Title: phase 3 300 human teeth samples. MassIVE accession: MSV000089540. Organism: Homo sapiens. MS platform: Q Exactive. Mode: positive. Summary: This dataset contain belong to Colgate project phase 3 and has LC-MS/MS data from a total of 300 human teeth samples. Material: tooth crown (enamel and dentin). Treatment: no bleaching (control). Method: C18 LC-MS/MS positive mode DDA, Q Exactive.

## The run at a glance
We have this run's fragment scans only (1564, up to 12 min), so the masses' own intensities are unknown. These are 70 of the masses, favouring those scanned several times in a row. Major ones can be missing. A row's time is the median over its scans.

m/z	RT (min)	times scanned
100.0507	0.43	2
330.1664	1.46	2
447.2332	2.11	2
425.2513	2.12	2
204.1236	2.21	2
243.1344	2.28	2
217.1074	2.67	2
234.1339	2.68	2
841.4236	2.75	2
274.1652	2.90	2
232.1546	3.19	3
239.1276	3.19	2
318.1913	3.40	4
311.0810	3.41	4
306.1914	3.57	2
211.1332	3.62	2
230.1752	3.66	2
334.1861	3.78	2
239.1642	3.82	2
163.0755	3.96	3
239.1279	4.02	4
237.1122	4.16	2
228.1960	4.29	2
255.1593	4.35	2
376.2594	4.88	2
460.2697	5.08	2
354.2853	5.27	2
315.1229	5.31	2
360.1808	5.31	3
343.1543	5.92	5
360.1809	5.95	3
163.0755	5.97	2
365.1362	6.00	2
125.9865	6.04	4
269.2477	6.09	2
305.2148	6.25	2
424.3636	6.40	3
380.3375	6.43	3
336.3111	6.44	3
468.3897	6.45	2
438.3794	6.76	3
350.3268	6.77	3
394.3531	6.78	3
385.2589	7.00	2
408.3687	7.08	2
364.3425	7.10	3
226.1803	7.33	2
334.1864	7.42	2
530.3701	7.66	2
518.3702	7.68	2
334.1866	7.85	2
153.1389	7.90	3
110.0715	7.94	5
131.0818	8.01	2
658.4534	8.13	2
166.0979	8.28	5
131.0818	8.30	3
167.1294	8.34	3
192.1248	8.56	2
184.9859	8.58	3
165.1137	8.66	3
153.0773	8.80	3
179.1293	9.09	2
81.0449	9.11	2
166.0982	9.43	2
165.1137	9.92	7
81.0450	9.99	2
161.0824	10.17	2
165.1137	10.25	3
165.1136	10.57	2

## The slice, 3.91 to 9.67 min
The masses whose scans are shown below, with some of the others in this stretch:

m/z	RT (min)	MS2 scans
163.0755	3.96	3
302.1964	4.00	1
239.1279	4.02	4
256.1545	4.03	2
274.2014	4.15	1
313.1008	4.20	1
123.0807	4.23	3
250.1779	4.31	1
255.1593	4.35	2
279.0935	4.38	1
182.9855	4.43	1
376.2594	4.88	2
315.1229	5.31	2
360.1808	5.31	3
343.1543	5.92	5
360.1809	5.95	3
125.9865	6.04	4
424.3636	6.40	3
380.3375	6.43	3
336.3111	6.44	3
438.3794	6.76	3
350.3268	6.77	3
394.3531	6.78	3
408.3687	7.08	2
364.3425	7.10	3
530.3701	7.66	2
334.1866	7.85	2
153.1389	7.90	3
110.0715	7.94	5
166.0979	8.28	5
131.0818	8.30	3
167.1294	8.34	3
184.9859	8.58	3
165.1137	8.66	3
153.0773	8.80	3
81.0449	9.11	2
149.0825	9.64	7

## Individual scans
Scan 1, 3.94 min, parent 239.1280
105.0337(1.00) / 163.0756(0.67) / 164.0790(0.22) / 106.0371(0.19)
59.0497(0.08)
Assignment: C13H19O4+; most likely C13H18O4 as [M+H]+. No structure assigned. (p = 0.98). Likely class: Benzene and substituted derivatives.
Peaks:
163.0756 C10H11O2+ loss of C3H8O2
105.0337 C7H5O+
59.0497 C3H7O+

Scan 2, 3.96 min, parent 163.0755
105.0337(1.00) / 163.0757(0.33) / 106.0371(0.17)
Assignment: Composition C10H11O2+; not identified further. Possibly formed in the source. (p = 1.00).
Peaks:
163.0757 C10H11O2+ (precursor)
105.0337 C7H5O+ loss of C3H6O

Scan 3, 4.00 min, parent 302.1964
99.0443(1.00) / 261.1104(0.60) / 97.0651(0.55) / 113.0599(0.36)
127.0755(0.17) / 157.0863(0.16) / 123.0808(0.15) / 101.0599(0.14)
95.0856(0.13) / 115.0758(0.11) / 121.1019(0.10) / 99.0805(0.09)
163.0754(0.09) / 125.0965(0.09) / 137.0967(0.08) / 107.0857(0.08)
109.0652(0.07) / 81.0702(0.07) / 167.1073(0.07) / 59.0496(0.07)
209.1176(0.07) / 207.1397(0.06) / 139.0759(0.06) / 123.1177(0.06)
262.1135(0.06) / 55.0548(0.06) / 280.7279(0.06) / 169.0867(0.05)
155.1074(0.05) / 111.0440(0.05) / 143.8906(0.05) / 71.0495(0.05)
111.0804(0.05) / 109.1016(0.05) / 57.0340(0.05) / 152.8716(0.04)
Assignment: Ion formula probably C15H28NO5+. (p = 0.61).
Peaks:
209.1176 C12H17O3+
169.0867 C9H13O3+
167.1073 C10H15O2+
163.0754 C10H11O2+
157.0863 C8H13O3+
155.1074 C9H15O2+
139.0759 C8H11O2+
137.0967 C9H13O+
127.0755 C7H11O2+
125.0965 C8H13O+
123.1177 C9H15+
123.0808 C8H11O+
121.1019 C9H13+
115.0758 C6H11O2+
113.0599 C6H9O2+
111.0804 C7H11O+
111.0440 C6H7O2+
109.1016 C8H13+
109.0652 C7H9O+
107.0857 C8H11+
101.0599 C5H9O2+
99.0805 C6H11O+
99.0443 C5H7O2+
97.0651 C6H9O+
95.0856 C7H11+
81.0702 C6H9+
71.0495 C4H7O+
59.0496 C3H7O+
57.0340 C3H5O+
55.0548 C4H7+

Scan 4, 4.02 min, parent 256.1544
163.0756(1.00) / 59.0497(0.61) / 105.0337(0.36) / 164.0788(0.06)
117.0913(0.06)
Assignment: Appears at about the same time as scan 1, and the two masses fit one molecule, C13H18O4, as [M+H]+ there and [M+NH4]+ here. That would make the ion C13H22NO4+.
Peaks:
163.0756 C10H11O2+
117.0913 C6H13O2+
105.0337 C7H5O+
59.0497 C3H7O+
Candidates for C13H18O4 [M+NH4]+, with the chance of each:
13% 1-(2-hydroxypropoxy)propan-2-yl benzoate, CC(O)COCC(C)OC(=O)c1ccccc1
10% 1-(1-hydroxypropan-2-yloxy)propan-2-yl benzoate, CC(CO)OCC(C)OC(=O)c1ccccc1
4% 2-(2-hydroxypropoxy)propyl benzoate, CC(O)COC(C)COC(=O)c1ccccc1
3% 2-(1-hydroxypropan-2-yloxy)propyl benzoate, CC(CO)OC(C)COC(=O)c1ccccc1
70% not listed

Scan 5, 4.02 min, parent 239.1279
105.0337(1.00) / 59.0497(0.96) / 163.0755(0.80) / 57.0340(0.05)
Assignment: C13H19O4+; most likely C13H18O4 as [M+H]+. No structure assigned. (p = 0.98). Likely class: Benzene and substituted derivatives.
Peaks:
163.0755 C10H11O2+ loss of C3H8O2
105.0337 C7H5O+
59.0497 C3H7O+
57.0340 C3H5O+
Candidates for C13H18O4 [M+H]+, with the chance of each:
5% 1-(1-hydroxypropan-2-yloxy)propan-2-yl benzoate, CC(CO)OCC(C)OC(=O)c1ccccc1
4% 3-(3-hydroxypropoxy)propyl benzoate, O=C(OCCCOCCCO)c1ccccc1
3% 1-(2-hydroxypropoxy)propan-2-yl benzoate, CC(O)COCC(C)OC(=O)c1ccccc1
88% not listed

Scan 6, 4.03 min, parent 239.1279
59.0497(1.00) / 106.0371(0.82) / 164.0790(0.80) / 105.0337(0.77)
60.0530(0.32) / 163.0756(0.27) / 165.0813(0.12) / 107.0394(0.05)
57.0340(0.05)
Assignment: C13H19O4+; most likely C13H18O4 as [M+H]+. No structure assigned. Some main peaks are unassigned, so the spectrum may be mixed.

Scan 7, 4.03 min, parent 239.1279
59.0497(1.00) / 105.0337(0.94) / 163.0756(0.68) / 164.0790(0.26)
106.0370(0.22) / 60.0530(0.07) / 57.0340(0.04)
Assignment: C13H19O4+; most likely C13H18O4 as [M+H]+. No structure assigned. (p = 0.98). Likely class: Benzene and substituted derivatives.
Peaks:
163.0756 C10H11O2+ loss of C3H8O2
105.0337 C7H5O+
59.0497 C3H7O+
57.0340 C3H5O+
Candidates for C13H18O4 [M+H]+, with the chance of each:
5% 1-(1-hydroxypropan-2-yloxy)propan-2-yl benzoate, CC(CO)OCC(C)OC(=O)c1ccccc1
4% 3-(3-hydroxypropoxy)propyl benzoate, O=C(OCCCOCCCO)c1ccccc1
3% 1-(2-hydroxypropoxy)propan-2-yl benzoate, CC(O)COCC(C)OC(=O)c1ccccc1
88% not listed

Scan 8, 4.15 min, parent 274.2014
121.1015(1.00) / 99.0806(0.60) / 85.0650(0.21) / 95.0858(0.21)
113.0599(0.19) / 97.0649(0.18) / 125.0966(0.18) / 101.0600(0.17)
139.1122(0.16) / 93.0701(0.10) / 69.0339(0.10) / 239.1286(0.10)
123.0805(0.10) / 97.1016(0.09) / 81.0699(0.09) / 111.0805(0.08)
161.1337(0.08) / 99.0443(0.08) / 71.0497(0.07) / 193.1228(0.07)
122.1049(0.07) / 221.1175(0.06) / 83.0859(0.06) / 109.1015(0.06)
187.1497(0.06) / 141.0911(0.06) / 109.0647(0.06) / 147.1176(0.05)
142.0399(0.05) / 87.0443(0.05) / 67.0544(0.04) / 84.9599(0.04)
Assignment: C14H28NO4+; most likely C14H24O4 as [M+NH4]+. No structure assigned. (p = 0.84).
Peaks:
193.1228 C12H17O2+
161.1337 C12H17+
147.1176 C11H15+
141.0911 C8H13O2+
139.1122 C9H15O+
125.0966 C8H13O+
123.0805 C8H11O+
121.1015 C9H13+
113.0599 C6H9O2+
111.0805 C7H11O+
109.1015 C8H13+
109.0647 C7H9O+
101.0600 C5H9O2+
99.0806 C6H11O+
99.0443 C5H7O2+
97.1016 C7H13+
97.0649 C6H9O+
95.0858 C7H11+
93.0701 C7H9+
87.0443 C4H7O2+
85.0650 C5H9O+
83.0859 C6H11+
81.0699 C6H9+
71.0497 C4H7O+
69.0339 C4H5O+
67.0544 C5H7+

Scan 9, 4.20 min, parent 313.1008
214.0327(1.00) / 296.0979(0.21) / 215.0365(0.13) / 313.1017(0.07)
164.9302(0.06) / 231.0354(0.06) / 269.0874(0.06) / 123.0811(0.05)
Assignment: Ion formula probably C17H17N2O2S+. (p = 0.67).
Peaks:
313.1017 C17H17N2O2S+ (precursor)
296.0979 C17H16N2OS+•
214.0327 C12H8NOS+ loss of C5H9NO
123.0811 C8H11O+

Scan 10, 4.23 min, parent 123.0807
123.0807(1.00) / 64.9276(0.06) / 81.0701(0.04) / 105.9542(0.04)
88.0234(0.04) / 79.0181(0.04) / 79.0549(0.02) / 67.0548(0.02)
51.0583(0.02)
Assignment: C8H11O+; most likely C8H10O as [M+H]+. No structure assigned.

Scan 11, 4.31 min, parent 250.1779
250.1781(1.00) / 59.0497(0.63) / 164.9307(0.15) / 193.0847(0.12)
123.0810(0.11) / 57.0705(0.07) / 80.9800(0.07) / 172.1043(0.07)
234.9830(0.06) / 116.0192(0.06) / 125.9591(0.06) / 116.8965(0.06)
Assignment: Tentatively 13-aminotridec-8-enoic acid, NCCCCC=CCCCCCCC(=O)O or a related isomer (C13H25NO2, [M+Na]+). This ion alone may not settle the call. (p = 0.62).
Peaks:
250.1781 C13H25NNaO2+ (precursor)
123.0810 C8H11O+
59.0497 C3H7O+
57.0705 C4H9+

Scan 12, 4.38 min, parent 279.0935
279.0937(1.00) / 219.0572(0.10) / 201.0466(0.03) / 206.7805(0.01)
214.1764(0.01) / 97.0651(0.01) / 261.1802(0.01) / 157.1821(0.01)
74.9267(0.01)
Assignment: Ion formula probably C18H16OP+.

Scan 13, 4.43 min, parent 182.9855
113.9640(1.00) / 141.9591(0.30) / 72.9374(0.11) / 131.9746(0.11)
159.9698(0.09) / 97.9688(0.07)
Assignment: Reads as inorganic or metal-containing ion. (p = 0.80)

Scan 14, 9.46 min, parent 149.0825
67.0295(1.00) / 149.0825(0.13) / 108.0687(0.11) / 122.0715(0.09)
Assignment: C7H9N4+; most likely C7H8N4 as [M+H]+. No structure assigned. (p = 0.95).
Peaks:
149.0825 C7H9N4+ (precursor)
122.0715 C6H8N3+ loss of HCN
108.0687 C6H8N2+•
67.0295 C3H3N2+ loss of C4H6N2
Candidates for C7H8N4 [M+H]+, with the chance of each:
44% (2,6-dimethylpyrimidin-4-yl)cyanamide, Cc1cc(NC#N)nc(C)n1
6% Cc1nc(C)nc(CC#N)n1 (in silico)
4% 5,7-dimethyl-[1,2,4]triazolo[1,5-a]pyrimidine, Cc1cc(C)n2ncnc2n1
46% not listed

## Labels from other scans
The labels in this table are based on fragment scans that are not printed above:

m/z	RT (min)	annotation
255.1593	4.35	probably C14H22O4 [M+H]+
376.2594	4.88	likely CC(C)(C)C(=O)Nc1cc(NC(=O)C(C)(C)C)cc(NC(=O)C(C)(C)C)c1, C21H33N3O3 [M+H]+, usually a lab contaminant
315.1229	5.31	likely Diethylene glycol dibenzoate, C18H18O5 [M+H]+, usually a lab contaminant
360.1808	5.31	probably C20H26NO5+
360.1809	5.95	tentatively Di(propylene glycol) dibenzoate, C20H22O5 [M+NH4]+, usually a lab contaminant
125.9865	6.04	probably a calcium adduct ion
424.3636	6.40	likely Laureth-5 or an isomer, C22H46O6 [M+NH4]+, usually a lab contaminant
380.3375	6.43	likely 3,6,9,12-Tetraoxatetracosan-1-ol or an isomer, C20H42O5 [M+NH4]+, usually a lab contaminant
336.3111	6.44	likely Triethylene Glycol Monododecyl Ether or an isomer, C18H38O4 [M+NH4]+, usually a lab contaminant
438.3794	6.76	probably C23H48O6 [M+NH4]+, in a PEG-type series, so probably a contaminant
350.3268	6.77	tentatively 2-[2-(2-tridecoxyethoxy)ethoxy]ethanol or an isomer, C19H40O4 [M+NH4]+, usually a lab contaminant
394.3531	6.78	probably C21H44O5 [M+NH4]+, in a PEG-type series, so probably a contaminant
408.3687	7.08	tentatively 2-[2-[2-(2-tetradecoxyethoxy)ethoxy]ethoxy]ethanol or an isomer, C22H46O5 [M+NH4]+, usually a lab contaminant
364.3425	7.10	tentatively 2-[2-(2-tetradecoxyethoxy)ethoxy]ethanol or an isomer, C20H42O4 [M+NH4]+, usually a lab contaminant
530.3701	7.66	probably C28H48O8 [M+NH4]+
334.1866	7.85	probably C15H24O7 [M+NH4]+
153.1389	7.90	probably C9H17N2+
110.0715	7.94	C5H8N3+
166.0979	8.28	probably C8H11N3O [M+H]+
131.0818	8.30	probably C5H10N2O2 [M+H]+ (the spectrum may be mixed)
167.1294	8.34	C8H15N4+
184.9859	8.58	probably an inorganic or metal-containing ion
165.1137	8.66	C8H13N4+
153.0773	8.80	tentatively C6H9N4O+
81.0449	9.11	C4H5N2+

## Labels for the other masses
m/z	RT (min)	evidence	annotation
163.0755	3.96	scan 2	C10H11O2+
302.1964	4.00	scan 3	tentatively C15H28NO5+
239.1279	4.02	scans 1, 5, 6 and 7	probably C13H18O4 [M+H]+
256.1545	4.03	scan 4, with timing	probably [M+NH4]+ of the molecule that gives 239.1279 (C13H18O4)
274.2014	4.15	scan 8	probably C14H24O4 [M+NH4]+
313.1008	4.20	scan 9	tentatively C17H17N2O2S+
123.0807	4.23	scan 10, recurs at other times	probably C8H10O [M+H]+ (perhaps background, or a peak's tail)
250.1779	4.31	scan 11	tentatively 13-aminotridec-8-enoic acid or an isomer, C13H25NO2 [M+Na]+
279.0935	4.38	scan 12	tentatively C18H16OP+
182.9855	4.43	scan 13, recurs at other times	probably an inorganic or metal-containing ion (perhaps background, or a peak's tail)
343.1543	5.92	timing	probably [M+H]+ of the molecule that gives 360.1809 (tentatively Di(propylene glycol) dibenzoate), usually a lab contaminant
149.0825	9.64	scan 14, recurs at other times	probably C7H8N4 [M+H]+ (perhaps background, or a peak's tail)

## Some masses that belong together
- At 4.02 min, 2 masses probably come from one molecule, C13H18O4: 239.1279 [M+H]+ and 256.1545 [M+NH4]+.
- At 5.95 min, 2 masses probably come from one molecule, tentatively Di(propylene glycol) dibenzoate (C20H22O5), usually a lab contaminant: 360.1809 [M+NH4]+ and 343.1543 [M+H]+.